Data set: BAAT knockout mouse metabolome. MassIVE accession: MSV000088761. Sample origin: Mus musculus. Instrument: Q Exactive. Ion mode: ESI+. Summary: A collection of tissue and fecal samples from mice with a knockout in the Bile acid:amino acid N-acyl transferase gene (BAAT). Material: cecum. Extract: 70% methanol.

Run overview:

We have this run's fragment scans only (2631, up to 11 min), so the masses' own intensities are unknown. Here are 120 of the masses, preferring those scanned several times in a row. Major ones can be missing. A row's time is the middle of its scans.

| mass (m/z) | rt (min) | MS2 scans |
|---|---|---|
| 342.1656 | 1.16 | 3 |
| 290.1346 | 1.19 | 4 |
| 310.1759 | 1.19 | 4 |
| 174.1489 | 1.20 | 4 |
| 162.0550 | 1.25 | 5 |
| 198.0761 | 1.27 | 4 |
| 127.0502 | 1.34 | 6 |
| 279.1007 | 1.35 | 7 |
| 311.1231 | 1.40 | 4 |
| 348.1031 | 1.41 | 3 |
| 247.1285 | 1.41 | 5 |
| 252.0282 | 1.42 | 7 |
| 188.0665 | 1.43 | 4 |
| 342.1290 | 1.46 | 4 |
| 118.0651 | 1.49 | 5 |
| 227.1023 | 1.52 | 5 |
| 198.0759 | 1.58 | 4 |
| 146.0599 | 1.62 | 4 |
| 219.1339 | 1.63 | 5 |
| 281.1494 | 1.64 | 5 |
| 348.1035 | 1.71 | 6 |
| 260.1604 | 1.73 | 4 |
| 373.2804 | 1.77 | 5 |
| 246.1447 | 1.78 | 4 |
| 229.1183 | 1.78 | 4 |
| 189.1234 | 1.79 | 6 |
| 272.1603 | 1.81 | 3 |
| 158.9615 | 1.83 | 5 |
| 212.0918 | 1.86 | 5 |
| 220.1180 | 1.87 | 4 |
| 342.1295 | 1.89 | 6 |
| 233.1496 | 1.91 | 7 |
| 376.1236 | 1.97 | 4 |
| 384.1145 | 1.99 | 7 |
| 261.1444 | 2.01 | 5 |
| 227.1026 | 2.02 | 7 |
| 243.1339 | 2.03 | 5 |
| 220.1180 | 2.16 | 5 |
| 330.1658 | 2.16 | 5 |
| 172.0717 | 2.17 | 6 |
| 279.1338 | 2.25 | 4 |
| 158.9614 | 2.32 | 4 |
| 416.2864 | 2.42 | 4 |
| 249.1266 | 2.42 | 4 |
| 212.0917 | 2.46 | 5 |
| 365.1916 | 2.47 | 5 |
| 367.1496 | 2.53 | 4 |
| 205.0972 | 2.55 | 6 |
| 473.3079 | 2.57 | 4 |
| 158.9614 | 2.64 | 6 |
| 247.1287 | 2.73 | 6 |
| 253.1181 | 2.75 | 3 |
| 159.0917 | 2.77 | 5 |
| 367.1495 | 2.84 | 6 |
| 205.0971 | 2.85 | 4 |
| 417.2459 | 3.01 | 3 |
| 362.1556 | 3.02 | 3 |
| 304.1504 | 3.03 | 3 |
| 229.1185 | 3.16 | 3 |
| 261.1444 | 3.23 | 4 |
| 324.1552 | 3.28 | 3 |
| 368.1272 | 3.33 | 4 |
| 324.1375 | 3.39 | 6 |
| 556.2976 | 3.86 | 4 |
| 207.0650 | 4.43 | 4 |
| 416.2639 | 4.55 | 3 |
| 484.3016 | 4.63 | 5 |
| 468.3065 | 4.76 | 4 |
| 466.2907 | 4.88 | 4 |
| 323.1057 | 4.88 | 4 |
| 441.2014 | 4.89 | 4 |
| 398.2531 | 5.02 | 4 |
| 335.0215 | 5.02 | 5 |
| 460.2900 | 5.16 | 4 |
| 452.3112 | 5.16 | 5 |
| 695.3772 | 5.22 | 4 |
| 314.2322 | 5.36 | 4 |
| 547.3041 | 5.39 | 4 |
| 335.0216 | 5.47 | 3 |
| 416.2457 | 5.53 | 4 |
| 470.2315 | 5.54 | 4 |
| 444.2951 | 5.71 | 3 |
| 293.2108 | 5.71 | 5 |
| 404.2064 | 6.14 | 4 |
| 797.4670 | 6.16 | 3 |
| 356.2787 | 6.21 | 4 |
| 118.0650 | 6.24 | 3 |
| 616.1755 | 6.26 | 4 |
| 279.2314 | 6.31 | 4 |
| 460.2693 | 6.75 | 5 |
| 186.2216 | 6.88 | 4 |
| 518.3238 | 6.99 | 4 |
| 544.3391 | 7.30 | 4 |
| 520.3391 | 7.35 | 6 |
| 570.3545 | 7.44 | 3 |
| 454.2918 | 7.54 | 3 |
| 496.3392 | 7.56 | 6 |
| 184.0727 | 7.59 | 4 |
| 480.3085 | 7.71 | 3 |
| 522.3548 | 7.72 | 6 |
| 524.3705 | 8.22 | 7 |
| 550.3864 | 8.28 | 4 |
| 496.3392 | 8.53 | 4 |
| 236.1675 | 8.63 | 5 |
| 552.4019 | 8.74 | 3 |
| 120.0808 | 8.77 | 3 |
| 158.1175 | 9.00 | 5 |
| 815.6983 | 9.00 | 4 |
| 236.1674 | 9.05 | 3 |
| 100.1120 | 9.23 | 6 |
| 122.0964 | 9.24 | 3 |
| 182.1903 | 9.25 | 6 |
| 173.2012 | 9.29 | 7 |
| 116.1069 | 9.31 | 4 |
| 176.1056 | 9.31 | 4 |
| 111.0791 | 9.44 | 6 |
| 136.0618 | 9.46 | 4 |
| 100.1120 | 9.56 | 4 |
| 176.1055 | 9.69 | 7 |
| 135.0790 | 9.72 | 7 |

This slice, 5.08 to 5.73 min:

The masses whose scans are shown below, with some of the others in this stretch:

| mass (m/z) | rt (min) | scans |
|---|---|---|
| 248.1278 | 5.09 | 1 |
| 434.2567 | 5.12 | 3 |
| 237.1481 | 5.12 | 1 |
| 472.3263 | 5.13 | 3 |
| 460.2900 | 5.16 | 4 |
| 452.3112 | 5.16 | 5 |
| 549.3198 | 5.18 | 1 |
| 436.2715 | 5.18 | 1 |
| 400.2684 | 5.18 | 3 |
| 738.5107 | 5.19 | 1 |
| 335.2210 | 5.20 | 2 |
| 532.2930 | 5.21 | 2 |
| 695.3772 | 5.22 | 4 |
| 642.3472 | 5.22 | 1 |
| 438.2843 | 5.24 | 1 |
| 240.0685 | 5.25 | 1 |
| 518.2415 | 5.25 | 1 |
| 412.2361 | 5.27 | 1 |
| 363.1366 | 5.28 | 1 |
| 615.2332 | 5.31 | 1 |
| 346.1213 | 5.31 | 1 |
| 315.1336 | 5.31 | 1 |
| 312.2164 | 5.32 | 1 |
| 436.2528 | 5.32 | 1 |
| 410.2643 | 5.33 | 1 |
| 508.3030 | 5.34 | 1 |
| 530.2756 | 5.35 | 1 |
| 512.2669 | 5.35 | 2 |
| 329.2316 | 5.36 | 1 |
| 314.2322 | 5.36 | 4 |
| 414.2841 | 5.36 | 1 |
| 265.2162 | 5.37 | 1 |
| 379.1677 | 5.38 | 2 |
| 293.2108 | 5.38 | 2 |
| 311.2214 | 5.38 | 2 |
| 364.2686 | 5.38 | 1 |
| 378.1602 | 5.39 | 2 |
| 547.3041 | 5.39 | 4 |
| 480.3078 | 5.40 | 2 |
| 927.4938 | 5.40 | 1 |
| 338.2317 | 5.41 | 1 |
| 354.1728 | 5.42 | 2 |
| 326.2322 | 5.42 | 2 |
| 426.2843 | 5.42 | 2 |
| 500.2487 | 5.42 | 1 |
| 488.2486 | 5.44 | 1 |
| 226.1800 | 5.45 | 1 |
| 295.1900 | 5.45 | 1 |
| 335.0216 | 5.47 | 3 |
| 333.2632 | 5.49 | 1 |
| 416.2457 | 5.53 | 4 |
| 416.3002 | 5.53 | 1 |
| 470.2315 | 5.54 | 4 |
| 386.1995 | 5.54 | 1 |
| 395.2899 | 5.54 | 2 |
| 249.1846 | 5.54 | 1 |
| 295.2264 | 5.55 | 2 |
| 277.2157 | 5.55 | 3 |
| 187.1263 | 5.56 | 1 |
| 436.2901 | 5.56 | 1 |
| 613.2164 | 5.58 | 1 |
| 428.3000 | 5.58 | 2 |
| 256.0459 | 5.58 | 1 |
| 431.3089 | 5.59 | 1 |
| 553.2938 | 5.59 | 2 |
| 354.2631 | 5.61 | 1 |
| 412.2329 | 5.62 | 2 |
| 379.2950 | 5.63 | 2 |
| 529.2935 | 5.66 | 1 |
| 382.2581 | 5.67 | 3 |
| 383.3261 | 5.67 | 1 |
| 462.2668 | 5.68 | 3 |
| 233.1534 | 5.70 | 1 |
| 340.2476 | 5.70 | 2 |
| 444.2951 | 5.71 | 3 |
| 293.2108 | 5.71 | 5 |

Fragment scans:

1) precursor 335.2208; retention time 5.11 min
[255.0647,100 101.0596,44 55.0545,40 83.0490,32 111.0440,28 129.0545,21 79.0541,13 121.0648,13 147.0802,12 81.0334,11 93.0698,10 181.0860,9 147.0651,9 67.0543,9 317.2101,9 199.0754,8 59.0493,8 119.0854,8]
Peaks explained: 101.0596 C5H9O2+, 55.0545 C4H7+. The ion is C20H31O4+.
Candidates, with the chance of each: PGI2, CCCCCC(O)C=CC1C(O)CC2OC(=CCCCC(=O)O)CC21 as [M+H-H2O]+ 0.27; CCCCCC(O)C=CC1C(O)CC2COC(=CCCCC(=O)O)C21 as [M+H-H2O]+ 0.17; 6-keto-PGF1a, CCCCCC(O)C=CC1C(O)CC(O)C1CC(=O)CCCCC(=O)O as [M+H-2H2O]+ 0.05; none of these 0.51

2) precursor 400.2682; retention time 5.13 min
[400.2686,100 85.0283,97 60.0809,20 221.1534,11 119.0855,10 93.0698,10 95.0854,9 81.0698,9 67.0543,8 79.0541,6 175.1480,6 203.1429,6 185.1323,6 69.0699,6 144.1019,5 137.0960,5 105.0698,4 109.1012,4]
[M+H]+ of CAR 14:2;O2, C21H37NO6 (rule-based lipid annotation).

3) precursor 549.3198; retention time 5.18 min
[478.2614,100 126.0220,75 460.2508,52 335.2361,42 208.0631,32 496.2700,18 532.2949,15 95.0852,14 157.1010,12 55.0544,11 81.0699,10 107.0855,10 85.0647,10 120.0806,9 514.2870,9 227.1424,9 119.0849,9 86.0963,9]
Assigned product ions: 478.2614 C26H40NO5S+, 126.0220 C2H8NO3S+. Likely formula C26H45NO8S ([M+NH4]+, ion C26H49N2O8S+). Class: Steroids and steroid derivatives.
Candidates for C26H45NO8S [M+NH4]+, with the chance of each: CC(CCC(=O)NCCS(=O)(=O)O)C1CCC2C3C(O)CC4C(O)C(O)CCC4(C)C3CC(O)C12C 0.06; CC(CCC(=O)NCCS(=O)(=O)O)C1CCC2(O)C3C(O)CC4CC(O)CC(O)C4(C)C3CCC12C 0.04; none of these 0.90

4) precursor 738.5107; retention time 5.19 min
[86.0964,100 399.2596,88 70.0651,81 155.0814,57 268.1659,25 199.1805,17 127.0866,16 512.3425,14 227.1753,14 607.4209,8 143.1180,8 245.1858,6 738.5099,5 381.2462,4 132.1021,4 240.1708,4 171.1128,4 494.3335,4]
Assigned ions: 399.2596 C19H35N4O5+, 86.0964 C5H12N+. Likely formula C37H67N7O8 ([M+H]+, ion C37H68N7O8+). Class: Carboxylic acids and derivatives.

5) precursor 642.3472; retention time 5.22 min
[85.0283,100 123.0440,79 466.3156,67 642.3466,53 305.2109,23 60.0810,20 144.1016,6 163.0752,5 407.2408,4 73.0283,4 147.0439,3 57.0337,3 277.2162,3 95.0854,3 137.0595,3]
Assigned product ions: 466.3156 C26H44NO6+, 305.2109 C19H29O3+, 123.0440 C7H7O2+, 85.0283 C4H5O2+. Likely formula C32H51NO12 ([M+H]+, ion C32H52NO12+). Class: Fatty Acyls.
Candidates for C32H51NO12 [M+H]+, with the chance of each: C[N+](C)(C)CC(CC(=O)[O-])OC(=O)CCCCCCCCCCCCc1cc(O)cc(OC2OC(C(=O)O)C(O)C(O)C2O)c1 (in silico) 0.20; none of these 0.80

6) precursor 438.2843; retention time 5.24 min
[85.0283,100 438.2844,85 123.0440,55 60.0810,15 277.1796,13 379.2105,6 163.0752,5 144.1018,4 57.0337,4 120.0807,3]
Lipid: CAR 17:4;O2 (C24H39NO6, [M+H]+).

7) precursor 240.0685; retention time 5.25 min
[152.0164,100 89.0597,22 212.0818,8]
Likely formula C11H13NO3S ([M+H]+, ion C11H14NO3S+).

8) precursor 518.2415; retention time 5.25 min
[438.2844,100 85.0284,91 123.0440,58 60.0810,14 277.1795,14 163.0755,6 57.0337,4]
Assigned ions: 438.2844 C24H40NO6+, 85.0284 C4H5O2+. Likely formula C24H39NO9S ([M+H]+, ion C24H40NO9S+). Class: Fatty Acyls.
Candidates for C24H39NO9S [M+H]+, with the chance of each: C[N+](C)(C)CC(CC(=O)[O-])OC(=O)CCCCCCCCCCc1cc(O)cc(OS(=O)(=O)O)c1 (in silico) 0.16; none of these 0.84

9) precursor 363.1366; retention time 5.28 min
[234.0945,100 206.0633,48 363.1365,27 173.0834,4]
Neutral losses: C5H7NO3 to 234.0945. Assigned product ions: 234.0945 C13H16NOS+, 206.0633 C11H12NOS+. Ion formula probably C18H23N2O4S+.

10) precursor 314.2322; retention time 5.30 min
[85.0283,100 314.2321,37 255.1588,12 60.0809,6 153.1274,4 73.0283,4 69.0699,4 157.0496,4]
acylcarnitine; CAR 10:1; C17H31NO4; [M+H]+.

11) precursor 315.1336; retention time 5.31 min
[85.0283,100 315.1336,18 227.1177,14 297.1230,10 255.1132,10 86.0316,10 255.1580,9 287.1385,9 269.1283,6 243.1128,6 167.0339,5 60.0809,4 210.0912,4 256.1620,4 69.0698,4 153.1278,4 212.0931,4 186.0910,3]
Assigned ions: 297.1230 C17H17N2O3+, 255.1132 C15H15N2O2+, 227.1177 C14H15N2O+, 85.0283 C4H5O2+. The ion is C17H19N2O4+.

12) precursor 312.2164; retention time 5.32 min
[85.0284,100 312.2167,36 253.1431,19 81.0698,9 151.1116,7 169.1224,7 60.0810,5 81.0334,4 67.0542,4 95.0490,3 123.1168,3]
Assigned ions: 253.1431 C14H21O4+, 151.1116 C10H15O+, 85.0284 C4H5O2+, 81.0698 C6H9+. [M+H]+ of CAR 10:2, C17H29NO4 (rule-based lipid annotation). The chain is known only by its carbons and double bonds.

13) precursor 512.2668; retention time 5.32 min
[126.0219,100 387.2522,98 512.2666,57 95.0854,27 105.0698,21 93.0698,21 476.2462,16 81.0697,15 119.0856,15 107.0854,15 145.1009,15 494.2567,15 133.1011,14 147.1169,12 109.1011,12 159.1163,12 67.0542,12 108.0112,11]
Fragments: 387.2522 C24H35O4+, 126.0219 C2H8NO3S+, 105.0698 C8H9+, 95.0854 C7H11+. Level 3: related to the [M+H-2H2O]+ ion of taurohyocholic acid, CC(CCC(=O)NCCS(=O)(=O)O)C1CCC2C3C(O)C(O)C4CC(O)CCC4(C)C3CCC12C, with +O2 (+31.9898 Da). (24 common, 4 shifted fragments) Ion formula C26H42NO7S+. Treat the relationship as a lead only.

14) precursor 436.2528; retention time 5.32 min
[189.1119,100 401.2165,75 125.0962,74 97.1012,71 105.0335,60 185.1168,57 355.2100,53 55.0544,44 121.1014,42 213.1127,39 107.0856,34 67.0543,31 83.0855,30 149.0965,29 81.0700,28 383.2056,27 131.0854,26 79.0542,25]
Fragment formulas: 401.2165 C20H33O8+, 189.1119 C9H17O4+, 125.0962 C8H13O+, 97.1012 C7H13+. Likely formula C20H34O9 ([M+NH4]+, ion C20H38NO9+).

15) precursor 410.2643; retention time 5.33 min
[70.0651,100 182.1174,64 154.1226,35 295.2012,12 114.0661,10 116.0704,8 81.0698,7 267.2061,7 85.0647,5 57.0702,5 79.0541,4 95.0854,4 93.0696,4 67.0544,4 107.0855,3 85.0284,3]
Assigned ions: 295.2012 C16H27N2O3+, 182.1174 C10H16NO2+, 154.1226 C9H16NO+, 70.0651 C4H8N+. Likely formula C21H35N3O5 ([M+H]+, ion C21H36N3O5+). Class: Polypeptides.

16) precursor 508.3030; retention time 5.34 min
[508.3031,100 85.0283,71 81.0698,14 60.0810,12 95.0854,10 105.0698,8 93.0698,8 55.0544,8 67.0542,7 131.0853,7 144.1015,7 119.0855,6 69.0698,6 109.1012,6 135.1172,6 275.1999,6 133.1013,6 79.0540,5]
Formula candidates: C24H47NO8P+, score 0.51. Under C24H47NO8P+: fragments: 105.0698 C8H9+, 95.0854 C7H11+, 93.0698 C7H9+, 85.0283 C4H5O2+, 81.0698 C6H9+, 60.0810 C3H10N+. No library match.

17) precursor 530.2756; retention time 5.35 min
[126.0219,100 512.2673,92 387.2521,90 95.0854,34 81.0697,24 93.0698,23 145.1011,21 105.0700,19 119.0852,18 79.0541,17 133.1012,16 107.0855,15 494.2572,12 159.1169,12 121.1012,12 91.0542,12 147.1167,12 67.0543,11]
Assigned ions: 512.2673 C26H42NO7S+, 387.2521 C24H35O4+, 126.0219 C2H8NO3S+. Likely formula C26H43NO8S ([M+H]+, ion C26H44NO8S+).

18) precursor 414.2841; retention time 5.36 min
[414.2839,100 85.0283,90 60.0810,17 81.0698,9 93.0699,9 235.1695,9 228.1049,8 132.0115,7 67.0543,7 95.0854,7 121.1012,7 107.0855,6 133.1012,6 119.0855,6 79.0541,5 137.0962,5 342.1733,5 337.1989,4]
Fragments: 85.0283 C4H5O2+, 81.0698 C6H9+, 60.0810 C3H10N+. CAR 15:2;O2, C22H39NO6, [M+H]+; acylcarnitine by its class-specific fragments.

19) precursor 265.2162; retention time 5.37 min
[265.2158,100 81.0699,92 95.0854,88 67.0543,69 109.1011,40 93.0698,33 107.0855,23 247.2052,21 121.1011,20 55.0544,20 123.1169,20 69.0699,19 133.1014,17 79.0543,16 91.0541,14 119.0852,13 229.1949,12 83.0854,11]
Assigned product ions: 95.0854 C7H11+, 81.0699 C6H9+. The ion is C17H29O2+. Class: Fatty Acyls.

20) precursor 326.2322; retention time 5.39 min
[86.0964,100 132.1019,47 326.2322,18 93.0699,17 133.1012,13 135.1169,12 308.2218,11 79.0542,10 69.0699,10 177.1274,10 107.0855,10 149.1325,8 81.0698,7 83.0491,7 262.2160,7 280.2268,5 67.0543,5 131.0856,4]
The ion is C18H32NO4+.

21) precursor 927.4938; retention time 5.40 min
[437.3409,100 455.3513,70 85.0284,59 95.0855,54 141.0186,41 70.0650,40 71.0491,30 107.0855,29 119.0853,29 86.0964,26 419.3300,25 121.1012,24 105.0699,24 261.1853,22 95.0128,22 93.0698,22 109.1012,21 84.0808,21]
By mass alone: 141.0186 C6H5O4+, 95.0855 C7H11+, 85.0284 C4H5O2+, 71.0491 C4H7O+, 70.0650 C4H8N+. Formula: undetermined. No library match.

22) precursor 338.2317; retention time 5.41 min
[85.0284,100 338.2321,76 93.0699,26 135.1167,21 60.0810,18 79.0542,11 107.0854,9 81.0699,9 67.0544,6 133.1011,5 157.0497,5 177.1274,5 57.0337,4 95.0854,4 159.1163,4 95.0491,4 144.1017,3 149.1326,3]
Fragment formulas: 135.1167 C10H15+, 93.0699 C7H9+, 85.0284 C4H5O2+. Likely formula C19H31NO4 ([M+H]+, ion C19H32NO4+).

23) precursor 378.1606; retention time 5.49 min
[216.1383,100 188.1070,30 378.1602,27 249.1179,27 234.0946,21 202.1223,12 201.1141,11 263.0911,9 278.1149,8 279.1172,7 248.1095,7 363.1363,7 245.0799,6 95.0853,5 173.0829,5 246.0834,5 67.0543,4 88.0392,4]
Neutral losses: C5H7NO3 to 249.1179. By mass alone: 95.0853 C7H11+. Formula: undetermined. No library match.

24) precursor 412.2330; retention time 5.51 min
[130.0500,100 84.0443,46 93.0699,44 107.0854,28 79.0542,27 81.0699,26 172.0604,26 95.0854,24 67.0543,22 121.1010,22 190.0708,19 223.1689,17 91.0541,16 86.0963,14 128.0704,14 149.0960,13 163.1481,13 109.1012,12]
Likely formula C21H33NO7 ([M+H]+, ion C21H34NO7+). Class: Carboxylic acids and derivatives.

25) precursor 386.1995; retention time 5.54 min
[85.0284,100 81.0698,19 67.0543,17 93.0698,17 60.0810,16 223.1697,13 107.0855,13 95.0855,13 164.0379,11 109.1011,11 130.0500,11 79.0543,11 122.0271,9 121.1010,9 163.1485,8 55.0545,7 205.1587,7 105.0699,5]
Ion formula probably C19H32NO5S+. Another ion of the same compound would help confirm this.

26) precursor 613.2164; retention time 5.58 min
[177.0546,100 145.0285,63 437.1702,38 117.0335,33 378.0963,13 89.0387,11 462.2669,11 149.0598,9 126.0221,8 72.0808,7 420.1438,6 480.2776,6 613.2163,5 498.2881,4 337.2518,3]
Fragments: 437.1702 C24H25N2O6+, 378.0963 C21H16NO6+, 177.0546 C10H9O3+, 145.0285 C9H5O2+, 117.0335 C8H5O+, 89.0387 C7H5+. Ion formula probably C34H33N2O9+.

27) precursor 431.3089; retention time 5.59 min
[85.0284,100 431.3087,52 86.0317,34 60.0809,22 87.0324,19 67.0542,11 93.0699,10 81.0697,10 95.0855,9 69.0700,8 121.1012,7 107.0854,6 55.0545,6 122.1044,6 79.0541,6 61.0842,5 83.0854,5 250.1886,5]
By mass alone: 93.0699 C7H9+, 85.0284 C4H5O2+, 81.0697 C6H9+, 67.0542 C5H7+, 60.0809 C3H10N+. Formula: undetermined. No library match.

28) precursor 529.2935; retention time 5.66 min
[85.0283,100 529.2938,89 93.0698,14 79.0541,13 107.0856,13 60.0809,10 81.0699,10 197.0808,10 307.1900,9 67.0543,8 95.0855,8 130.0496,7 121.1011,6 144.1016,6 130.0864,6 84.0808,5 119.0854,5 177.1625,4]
Likely formula C26H41NO7S ([M+NH4]+, ion C26H45N2O7S+). Class: Steroids and steroid derivatives. This scan alone may not settle the call.

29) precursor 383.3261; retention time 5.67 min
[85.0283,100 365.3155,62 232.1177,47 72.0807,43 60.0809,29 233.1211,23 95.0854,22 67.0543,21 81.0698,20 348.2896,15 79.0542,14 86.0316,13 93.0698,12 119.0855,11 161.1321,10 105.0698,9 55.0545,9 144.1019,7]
Neutral losses: H2O to 365.3155, H2O + NH3 to 348.2896. Likely formula C22H42N2O3 ([M+H]+, ion C22H43N2O3+). This scan alone may not settle the call.

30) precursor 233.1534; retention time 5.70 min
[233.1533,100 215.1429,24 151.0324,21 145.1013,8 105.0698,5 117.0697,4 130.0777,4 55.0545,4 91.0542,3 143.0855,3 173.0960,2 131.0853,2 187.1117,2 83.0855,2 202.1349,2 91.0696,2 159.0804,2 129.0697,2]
Neutral losses: H2O to 215.1429. Fragments: 215.1429 C15H19O+, 145.1013 C11H13+, 117.0697 C9H9+, 105.0698 C8H9+. Likely formula C15H20O2 ([M+H]+, ion C15H21O2+).
Candidates for C15H20O2 [M+H]+, with the chance of each: Pterosin Z, Cc1cc2c(c(C)c1CCO)C(=O)C(C)(C)C2 0.06; Cc1cc2c(c3c1CCOC3)CC(C)(C)C2O 0.05; Cystercorotone, Cc1cc2c(c(C)c1CCO)C(=O)C(C)C2C 0.03; none of these 0.86

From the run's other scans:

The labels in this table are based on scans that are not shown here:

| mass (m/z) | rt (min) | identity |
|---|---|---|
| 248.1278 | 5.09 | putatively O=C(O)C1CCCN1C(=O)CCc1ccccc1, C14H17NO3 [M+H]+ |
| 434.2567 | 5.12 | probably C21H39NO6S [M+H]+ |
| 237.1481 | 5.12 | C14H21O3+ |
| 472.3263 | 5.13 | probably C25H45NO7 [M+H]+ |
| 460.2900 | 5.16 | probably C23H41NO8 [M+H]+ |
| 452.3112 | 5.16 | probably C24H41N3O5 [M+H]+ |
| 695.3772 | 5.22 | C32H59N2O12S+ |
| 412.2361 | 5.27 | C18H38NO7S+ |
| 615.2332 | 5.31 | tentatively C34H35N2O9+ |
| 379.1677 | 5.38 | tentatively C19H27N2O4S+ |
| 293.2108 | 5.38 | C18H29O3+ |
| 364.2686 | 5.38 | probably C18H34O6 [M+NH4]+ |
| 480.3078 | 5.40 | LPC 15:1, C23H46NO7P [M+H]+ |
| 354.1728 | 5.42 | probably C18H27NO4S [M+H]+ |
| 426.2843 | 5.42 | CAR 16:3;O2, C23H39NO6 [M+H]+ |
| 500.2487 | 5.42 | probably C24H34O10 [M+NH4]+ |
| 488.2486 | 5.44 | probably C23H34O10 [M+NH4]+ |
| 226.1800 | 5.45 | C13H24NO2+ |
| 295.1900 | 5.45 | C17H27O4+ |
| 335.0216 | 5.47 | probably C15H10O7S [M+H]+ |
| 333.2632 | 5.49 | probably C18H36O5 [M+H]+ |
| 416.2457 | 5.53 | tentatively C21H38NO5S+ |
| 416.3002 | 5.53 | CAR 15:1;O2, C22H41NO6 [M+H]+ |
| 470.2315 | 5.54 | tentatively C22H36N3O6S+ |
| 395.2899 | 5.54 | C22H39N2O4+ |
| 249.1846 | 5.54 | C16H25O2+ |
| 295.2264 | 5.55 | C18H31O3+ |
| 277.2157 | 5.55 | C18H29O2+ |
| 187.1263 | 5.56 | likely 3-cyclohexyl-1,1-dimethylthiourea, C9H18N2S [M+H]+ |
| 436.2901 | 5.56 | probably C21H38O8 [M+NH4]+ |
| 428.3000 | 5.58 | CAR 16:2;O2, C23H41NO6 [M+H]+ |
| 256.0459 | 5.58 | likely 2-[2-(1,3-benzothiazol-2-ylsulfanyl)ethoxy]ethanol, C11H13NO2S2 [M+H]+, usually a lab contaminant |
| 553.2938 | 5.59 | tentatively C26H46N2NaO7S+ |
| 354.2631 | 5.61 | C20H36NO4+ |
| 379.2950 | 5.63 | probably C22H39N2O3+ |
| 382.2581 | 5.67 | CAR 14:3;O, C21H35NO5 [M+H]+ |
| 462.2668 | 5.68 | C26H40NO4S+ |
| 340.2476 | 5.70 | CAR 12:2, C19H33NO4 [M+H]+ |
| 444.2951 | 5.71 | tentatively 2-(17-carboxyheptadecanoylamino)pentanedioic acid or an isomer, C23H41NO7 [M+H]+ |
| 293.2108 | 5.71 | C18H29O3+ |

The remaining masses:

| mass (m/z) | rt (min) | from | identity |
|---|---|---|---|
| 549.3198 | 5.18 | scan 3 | probably C26H45NO8S [M+NH4]+ |
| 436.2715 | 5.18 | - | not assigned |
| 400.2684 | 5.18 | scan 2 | CAR 14:2;O2, C21H37NO6 [M+H]+ |
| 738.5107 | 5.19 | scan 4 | probably C37H67N7O8 [M+H]+ |
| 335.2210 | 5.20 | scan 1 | C20H31O4+ |
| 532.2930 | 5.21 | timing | probably [M+H]+ of the molecule that gives 549.3198 (C26H45NO8S) |
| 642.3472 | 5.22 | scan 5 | probably C32H51NO12 [M+H]+ |
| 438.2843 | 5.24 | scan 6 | CAR 17:4;O2, C24H39NO6 [M+H]+ |
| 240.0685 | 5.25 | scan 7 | probably C11H13NO3S [M+H]+ |
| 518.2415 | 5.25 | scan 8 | probably C24H39NO9S [M+H]+ |
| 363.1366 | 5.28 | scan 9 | tentatively C18H23N2O4S+ |
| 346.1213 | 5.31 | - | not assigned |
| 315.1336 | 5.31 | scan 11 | C17H19N2O4+ |
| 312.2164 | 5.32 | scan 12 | CAR 10:2, C17H29NO4 [M+H]+ |
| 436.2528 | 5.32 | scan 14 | probably C20H34O9 [M+NH4]+ |
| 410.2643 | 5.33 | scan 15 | probably C21H35N3O5 [M+H]+ |
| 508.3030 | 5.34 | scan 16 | not assigned |
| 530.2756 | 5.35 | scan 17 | probably C26H43NO8S [M+H]+ |
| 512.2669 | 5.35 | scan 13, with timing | probably [M+H-H2O]+ of the molecule that gives 530.2756 (C26H43NO8S) |
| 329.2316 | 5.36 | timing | probably [M+H-H2O]+ of the molecule that gives 364.2686 (C18H34O6) |
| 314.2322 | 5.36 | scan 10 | CAR 10:1, C17H31NO4 [M+H]+ |
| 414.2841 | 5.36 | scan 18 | CAR 15:2;O2, C22H39NO6 [M+H]+ |
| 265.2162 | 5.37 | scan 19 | C17H29O2+ |
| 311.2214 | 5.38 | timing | probably [M+H-2H2O]+ of the molecule that gives 364.2686 (C18H34O6) |
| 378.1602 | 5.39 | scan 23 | not assigned |
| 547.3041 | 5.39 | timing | probably [M+NH4]+ of the molecule that gives 530.2756 (C26H43NO8S) |
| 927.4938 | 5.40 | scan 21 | not assigned |
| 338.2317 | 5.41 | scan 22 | probably C19H31NO4 [M+H]+ |
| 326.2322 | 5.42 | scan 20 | C18H32NO4+ |
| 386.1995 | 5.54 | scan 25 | tentatively C19H32NO5S+ |
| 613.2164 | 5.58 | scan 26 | tentatively C34H33N2O9+ |
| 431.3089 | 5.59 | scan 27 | not assigned |
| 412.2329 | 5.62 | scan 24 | probably C21H33NO7 [M+H]+ |
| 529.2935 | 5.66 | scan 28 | probably C26H41NO7S [M+NH4]+ |
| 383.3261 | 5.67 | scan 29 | probably C22H42N2O3 [M+H]+ |
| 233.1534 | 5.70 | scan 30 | probably C15H20O2 [M+H]+ |

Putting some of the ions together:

- At 5.18 min, 2 masses probably come from one molecule, C26H45NO8S: 549.3198 [M+NH4]+ and 532.2930 [M+H]+.
- At 5.35 min, 3 masses probably come from one molecule, C26H43NO8S: 530.2756 [M+H]+, 547.3041 [M+NH4]+ and 512.2669 [M+H-H2O]+.
- At 5.38 min, 3 masses probably come from one molecule, C18H34O6: 364.2686 [M+NH4]+, 329.2316 [M+H-H2O]+ and 311.2214 [M+H-2H2O]+.